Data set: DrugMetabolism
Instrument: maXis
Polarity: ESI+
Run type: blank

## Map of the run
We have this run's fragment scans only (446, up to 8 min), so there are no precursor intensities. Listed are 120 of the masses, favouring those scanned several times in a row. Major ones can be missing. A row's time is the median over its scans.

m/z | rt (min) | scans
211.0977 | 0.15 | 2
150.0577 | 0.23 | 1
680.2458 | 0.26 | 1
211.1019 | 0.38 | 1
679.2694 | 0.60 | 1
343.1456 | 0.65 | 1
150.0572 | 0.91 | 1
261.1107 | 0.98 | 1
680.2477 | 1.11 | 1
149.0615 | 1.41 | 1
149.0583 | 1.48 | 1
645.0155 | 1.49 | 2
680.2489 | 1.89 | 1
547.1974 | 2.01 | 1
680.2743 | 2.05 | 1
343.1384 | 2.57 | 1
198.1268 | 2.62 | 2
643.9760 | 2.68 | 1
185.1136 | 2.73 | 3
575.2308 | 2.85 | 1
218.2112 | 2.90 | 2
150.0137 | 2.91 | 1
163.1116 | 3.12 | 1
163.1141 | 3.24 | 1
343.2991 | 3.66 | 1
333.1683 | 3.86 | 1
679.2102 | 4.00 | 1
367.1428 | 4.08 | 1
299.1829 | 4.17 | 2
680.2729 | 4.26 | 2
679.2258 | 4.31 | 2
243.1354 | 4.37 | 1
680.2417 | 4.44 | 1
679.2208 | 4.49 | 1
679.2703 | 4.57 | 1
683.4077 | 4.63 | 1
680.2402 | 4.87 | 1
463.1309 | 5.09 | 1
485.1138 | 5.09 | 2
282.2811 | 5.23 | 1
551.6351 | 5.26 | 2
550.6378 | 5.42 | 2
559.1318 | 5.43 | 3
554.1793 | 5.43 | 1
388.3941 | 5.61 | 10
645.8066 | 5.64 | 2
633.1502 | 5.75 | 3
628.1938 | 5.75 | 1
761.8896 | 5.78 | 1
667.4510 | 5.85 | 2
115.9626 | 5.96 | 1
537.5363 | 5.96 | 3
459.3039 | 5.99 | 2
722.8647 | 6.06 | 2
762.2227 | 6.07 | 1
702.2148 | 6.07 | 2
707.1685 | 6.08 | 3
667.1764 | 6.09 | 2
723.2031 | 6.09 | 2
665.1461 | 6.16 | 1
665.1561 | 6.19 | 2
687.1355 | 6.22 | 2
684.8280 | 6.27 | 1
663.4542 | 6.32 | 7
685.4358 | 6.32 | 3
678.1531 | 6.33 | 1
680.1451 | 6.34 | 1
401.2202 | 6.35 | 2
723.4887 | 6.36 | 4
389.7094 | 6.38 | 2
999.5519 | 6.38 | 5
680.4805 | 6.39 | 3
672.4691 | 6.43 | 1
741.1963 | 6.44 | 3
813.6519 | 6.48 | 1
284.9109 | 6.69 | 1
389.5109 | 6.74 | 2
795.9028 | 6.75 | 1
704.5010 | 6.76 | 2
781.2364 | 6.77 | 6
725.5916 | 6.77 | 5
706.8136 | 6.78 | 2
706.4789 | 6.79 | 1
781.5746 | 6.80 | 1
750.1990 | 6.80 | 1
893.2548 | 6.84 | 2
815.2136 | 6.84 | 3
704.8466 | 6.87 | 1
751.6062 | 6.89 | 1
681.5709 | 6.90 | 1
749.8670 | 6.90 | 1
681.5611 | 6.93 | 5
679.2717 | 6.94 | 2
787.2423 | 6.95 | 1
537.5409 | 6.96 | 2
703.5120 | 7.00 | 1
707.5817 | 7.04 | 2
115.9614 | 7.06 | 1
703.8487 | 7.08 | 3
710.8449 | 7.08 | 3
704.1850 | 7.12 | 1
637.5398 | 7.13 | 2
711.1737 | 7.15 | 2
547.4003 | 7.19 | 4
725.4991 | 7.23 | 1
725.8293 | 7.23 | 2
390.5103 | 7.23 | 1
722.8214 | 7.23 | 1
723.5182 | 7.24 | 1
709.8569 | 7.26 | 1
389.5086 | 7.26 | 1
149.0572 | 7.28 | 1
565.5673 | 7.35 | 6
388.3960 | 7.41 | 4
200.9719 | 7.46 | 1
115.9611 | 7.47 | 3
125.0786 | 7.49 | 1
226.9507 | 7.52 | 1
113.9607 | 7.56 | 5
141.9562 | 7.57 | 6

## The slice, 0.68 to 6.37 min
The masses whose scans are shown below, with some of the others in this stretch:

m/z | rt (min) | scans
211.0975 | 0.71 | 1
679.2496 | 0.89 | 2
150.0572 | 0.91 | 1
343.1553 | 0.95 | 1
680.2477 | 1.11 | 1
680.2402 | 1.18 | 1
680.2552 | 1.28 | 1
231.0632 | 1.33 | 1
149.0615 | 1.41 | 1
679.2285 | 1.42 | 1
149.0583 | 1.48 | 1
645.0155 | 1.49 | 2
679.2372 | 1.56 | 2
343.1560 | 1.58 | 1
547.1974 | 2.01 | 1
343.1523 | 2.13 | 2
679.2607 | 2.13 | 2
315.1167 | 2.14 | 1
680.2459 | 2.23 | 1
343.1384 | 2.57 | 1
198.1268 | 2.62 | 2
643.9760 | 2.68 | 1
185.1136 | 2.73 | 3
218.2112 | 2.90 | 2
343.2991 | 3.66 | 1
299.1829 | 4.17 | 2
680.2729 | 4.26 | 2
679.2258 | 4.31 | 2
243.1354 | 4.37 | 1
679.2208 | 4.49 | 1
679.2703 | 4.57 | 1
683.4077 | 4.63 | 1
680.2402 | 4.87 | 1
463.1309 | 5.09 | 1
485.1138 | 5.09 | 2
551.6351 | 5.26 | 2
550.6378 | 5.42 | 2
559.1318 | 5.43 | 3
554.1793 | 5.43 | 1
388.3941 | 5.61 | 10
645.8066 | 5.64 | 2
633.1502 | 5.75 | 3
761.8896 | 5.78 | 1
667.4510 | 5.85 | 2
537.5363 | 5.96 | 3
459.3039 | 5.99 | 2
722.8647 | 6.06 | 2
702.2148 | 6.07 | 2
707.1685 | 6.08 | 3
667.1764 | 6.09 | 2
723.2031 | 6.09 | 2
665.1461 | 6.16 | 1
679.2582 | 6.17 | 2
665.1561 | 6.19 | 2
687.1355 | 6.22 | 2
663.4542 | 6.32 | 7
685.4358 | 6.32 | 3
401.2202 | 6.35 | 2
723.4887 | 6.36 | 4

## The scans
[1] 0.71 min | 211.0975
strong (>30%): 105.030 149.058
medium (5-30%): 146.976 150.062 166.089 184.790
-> [M+H]+ of C11H14O4, probably 2-(2-Hydroxyethoxy)ethyl benzoate, O=C(OCCOCCO)c1ccccc1. (p = 0.75). Class: Benzene and substituted derivatives. A better scan would help confirm this.
Peak assignments: 149.058: C9H9O2+ (piece *CCOC(=O)c1ccccc1)
Possible structures for C11H14O4 [M+H]+ (probability): 2-(2-Hydroxyethoxy)ethyl benzoate, O=C(OCCOCCO)c1ccccc1: 0.75; something else: 0.25

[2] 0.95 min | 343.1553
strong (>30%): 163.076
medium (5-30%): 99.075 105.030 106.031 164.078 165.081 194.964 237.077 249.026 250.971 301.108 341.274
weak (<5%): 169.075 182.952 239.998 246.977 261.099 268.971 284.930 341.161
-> [M+H]+ of C20H22O5; probably Di(propylene glycol) dibenzoate, CC(COCC(C)OC(=O)c1ccccc1)OC(=O)c1ccccc1 or a near isomer. A better scan would help confirm this. (p = 0.72).
Peak assignments: 163.076: C10H11O2+; 237.077: C12H13O5+; 301.108: C17H17O5+ loss of C3H6
Possible structures for C20H22O5 [M+H]+ (probability): Di(propylene glycol) dibenzoate, CC(COCC(C)OC(=O)c1ccccc1)OC(=O)c1ccccc1: 0.35; 2-(2-benzoyloxypropoxy)propyl benzoate, CC(COC(=O)c1ccccc1)OCC(C)OC(=O)c1ccccc1: 0.08; 3-(3-benzoyloxypropoxy)propyl benzoate, O=C(OCCCOCCCOC(=O)c1ccccc1)c1ccccc1: 0.07; 2-(1-benzoyloxypropan-2-yloxy)propyl benzoate, CC(COC(=O)c1ccccc1)OC(C)COC(=O)c1ccccc1: 0.06; something else: 0.44

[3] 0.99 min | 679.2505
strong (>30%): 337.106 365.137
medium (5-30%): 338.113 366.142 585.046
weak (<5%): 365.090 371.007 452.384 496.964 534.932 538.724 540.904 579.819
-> Candidate ion formulas, none certain: C38H40NaO10+ 0.11.

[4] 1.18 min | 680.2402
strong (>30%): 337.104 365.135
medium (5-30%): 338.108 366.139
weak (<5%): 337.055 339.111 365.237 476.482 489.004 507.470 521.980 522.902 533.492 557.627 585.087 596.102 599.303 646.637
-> Candidate ion formulas, none certain: C28H42NO18+ 0.24.

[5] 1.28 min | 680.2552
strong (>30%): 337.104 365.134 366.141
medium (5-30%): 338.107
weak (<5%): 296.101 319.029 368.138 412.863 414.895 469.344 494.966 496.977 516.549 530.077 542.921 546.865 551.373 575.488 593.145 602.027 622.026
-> Candidate ion formulas, none certain: C32H42NO15+ 0.16.

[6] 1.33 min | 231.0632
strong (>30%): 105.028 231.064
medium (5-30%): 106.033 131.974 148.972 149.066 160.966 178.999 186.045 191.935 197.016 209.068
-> Best ion formula, uncertain: C11H12NaO4+. Another ion of the same compound would help confirm this. Much of the strong signal is not assigned to this ion.

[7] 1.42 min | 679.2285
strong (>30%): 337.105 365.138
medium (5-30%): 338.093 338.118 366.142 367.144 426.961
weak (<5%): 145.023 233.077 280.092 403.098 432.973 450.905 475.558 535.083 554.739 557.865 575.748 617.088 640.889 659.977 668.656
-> Candidate ion formulas, none certain: C26H39N4O17+ 0.10.

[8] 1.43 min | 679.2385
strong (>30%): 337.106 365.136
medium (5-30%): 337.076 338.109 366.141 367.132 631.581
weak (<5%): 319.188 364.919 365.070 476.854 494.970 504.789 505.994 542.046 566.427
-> Best ion formula, uncertain: C35H35N8O5S+. A better scan would help confirm this. (p = 0.65).
Possible structures for C35H34N8O5S [M+H]+ (probability): [C-]#[N+]C(=Cc1cc2c(s1)-c1ccc(N(C)CCOC(=O)NCc3ccc(COc4nc(N)nc5nc[nH]c45)cc3)cc1C2(C)C)C(=O)OC: 0.09; COC(=O)C(C#N)=Cc1cc2c(s1)-c1ccc(N(C)CCOC(=O)NCc3ccc(COc4nc(N)nc5nc[nH]c45)cc3)cc1C2(C)C: 0.04; something else: 0.87

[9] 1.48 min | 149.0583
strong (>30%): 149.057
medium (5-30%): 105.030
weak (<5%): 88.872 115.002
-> Best ion formula, uncertain: C7H10NaO2+. (p = 0.51).
Peak assignments: 105.030: C5H6NaO+ loss of C2H4O; 149.057: precursor

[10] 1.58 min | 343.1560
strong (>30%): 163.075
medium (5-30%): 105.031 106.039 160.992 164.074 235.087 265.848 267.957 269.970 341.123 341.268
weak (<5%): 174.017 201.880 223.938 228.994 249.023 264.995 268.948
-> [M+H]+ of C20H22O5; best candidate, uncertain: Di(propylene glycol) dibenzoate, CC(COCC(C)OC(=O)c1ccccc1)OC(=O)c1ccccc1. A better scan would help confirm this. (p = 0.54).
Peak assignments: 105.031: C7H5O+; 163.075: C10H11O2+
Possible structures for C20H22O5 [M+H]+ (probability): Di(propylene glycol) dibenzoate, CC(COCC(C)OC(=O)c1ccccc1)OC(=O)c1ccccc1: 0.54; 2-(2-benzoyloxypropoxy)propyl benzoate, CC(COC(=O)c1ccccc1)OCC(C)OC(=O)c1ccccc1: 0.18; 3-(3-benzoyloxypropoxy)propyl benzoate, O=C(OCCCOCCCOC(=O)c1ccccc1)c1ccccc1: 0.06; 2-(1-benzoyloxypropan-2-yloxy)propyl benzoate, CC(COC(=O)c1ccccc1)OC(C)COC(=O)c1ccccc1: 0.06; something else: 0.16

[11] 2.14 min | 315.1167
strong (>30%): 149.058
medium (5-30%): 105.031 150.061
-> Best ion formula, uncertain: C16H20NaO5+. Another ion of the same compound would help confirm this. (p = 0.52).
Peak assignments: 105.031: C5H6NaO+

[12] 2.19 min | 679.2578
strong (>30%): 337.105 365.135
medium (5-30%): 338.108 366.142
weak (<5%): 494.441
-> Candidate ion formulas, none certain: C33H43O15+ 0.42; C31H44NaO15+ 0.09.

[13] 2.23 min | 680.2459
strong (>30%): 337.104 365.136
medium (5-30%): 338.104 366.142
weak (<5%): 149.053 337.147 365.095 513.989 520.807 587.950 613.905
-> Candidate ion formulas, none certain: C39H38NO10+ 0.10.

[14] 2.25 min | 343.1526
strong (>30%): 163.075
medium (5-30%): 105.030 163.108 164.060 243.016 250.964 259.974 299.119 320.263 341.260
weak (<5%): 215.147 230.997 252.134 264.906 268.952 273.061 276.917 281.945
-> [M+H]+ of C20H22O5, probably Di(propylene glycol) dibenzoate, CC(COCC(C)OC(=O)c1ccccc1)OC(=O)c1ccccc1. (p = 0.77).
Peak assignments: 163.075: C10H11O2+ (piece *CC(C)OC(=O)c1ccccc1)
Possible structures for C20H22O5 [M+H]+ (probability): Di(propylene glycol) dibenzoate, CC(COCC(C)OC(=O)c1ccccc1)OC(=O)c1ccccc1: 0.77; something else: 0.23

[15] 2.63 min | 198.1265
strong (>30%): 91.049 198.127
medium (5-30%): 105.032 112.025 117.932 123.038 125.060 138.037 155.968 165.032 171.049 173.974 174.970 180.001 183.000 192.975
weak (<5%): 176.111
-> Composition C14H16N+; not identified further. A better scan would help confirm this.

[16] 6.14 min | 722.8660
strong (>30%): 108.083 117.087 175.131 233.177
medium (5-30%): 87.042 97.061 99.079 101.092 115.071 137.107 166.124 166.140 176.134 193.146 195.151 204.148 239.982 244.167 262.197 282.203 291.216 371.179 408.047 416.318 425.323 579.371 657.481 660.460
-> Small ions: 87.042 C4H7O2+.

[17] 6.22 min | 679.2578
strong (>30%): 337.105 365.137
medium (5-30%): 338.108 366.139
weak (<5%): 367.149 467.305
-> No confident match or formula.

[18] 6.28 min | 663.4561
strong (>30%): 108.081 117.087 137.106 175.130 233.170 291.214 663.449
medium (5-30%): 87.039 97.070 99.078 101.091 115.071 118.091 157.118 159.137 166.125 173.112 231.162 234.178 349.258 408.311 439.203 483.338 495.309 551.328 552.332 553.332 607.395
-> Composition C42H64O4P+; not identified further. A better scan would help confirm this. Much of the strong signal is not assigned to this ion.

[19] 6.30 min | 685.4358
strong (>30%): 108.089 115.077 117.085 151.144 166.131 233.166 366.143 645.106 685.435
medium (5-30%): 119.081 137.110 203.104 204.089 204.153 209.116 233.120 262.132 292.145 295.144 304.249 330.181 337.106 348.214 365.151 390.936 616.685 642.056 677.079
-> Composition C42H63NaO4P+; not identified further. Another ion of the same compound would help confirm this.

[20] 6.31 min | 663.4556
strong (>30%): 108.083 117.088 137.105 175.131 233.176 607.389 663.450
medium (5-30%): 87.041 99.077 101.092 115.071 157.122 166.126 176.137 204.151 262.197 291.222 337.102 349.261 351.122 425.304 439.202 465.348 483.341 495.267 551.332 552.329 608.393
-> Composition C42H64O4P+; not identified further. A better scan would help confirm this. Much of the strong signal is not assigned to this ion.

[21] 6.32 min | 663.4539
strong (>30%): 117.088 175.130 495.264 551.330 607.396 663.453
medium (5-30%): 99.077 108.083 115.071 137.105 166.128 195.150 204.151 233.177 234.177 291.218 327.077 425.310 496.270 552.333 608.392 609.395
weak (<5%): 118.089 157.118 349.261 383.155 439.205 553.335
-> Composition C42H64O4P+; not identified further.

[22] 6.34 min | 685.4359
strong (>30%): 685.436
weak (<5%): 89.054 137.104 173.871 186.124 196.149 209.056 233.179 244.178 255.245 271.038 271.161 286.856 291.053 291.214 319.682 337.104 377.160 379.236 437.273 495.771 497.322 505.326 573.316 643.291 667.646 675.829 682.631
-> Composition C42H63NaO4P+; not identified further. Another ion of the same compound would help confirm this.

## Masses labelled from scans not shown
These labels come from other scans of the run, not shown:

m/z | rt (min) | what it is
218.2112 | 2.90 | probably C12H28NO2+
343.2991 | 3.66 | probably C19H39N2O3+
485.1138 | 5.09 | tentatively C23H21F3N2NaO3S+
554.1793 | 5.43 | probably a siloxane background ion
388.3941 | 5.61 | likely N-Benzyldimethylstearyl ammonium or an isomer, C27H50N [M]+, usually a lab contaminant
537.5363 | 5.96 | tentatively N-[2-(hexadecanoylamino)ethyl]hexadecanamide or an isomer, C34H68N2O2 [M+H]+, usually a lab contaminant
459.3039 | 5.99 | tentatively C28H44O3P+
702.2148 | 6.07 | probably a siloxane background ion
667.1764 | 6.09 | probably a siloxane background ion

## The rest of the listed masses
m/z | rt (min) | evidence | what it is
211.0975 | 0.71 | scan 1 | likely 2-(2-Hydroxyethoxy)ethyl benzoate, C11H14O4 [M+H]+, usually a lab contaminant
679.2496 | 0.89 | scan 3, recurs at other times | unknown (perhaps background, or a peak's tail)
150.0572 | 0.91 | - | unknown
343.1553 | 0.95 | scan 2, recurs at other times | likely Di(propylene glycol) dibenzoate or an isomer, C20H22O5 [M+H]+, usually a lab contaminant (perhaps background, or a peak's tail)
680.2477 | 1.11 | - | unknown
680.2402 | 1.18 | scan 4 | unknown
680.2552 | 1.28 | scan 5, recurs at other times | unknown (perhaps background, or a peak's tail)
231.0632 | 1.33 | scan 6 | tentatively C11H12NaO4+ (the spectrum may be mixed)
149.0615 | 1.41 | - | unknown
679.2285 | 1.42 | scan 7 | unknown
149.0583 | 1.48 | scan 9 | tentatively C7H10NaO2+
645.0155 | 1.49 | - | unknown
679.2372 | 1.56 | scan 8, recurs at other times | tentatively C35H35N8O5S+ (perhaps background, or a peak's tail)
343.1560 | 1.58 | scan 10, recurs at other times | tentatively Di(propylene glycol) dibenzoate, C20H22O5 [M+H]+, usually a lab contaminant (perhaps background, or a peak's tail)
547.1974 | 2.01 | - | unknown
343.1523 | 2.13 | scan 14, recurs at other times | likely Di(propylene glycol) dibenzoate, C20H22O5 [M+H]+, usually a lab contaminant (perhaps background, or a peak's tail)
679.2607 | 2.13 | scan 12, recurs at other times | unknown (perhaps background, or a peak's tail)
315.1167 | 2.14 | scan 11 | tentatively C16H20NaO5+
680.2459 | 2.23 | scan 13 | unknown
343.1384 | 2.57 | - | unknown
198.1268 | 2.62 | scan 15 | probably C14H16N+
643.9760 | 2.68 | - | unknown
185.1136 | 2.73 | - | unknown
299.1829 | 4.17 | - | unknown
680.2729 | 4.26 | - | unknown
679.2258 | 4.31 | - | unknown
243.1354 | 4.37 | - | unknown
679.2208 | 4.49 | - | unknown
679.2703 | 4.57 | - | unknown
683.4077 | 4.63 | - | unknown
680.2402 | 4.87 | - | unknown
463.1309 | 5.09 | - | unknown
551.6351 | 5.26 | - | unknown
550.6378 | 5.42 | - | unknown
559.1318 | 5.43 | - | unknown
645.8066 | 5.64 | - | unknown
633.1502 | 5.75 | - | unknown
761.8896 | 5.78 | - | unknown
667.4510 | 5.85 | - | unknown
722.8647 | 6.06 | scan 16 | unknown
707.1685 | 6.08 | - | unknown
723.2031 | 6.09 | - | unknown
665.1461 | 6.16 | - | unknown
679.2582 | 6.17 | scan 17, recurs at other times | unknown (perhaps background, or a peak's tail)
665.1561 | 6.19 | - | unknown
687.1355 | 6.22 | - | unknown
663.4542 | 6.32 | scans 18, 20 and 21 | probably C42H64O4P+ (the spectrum may be mixed)
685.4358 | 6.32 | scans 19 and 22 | probably C42H63NaO4P+
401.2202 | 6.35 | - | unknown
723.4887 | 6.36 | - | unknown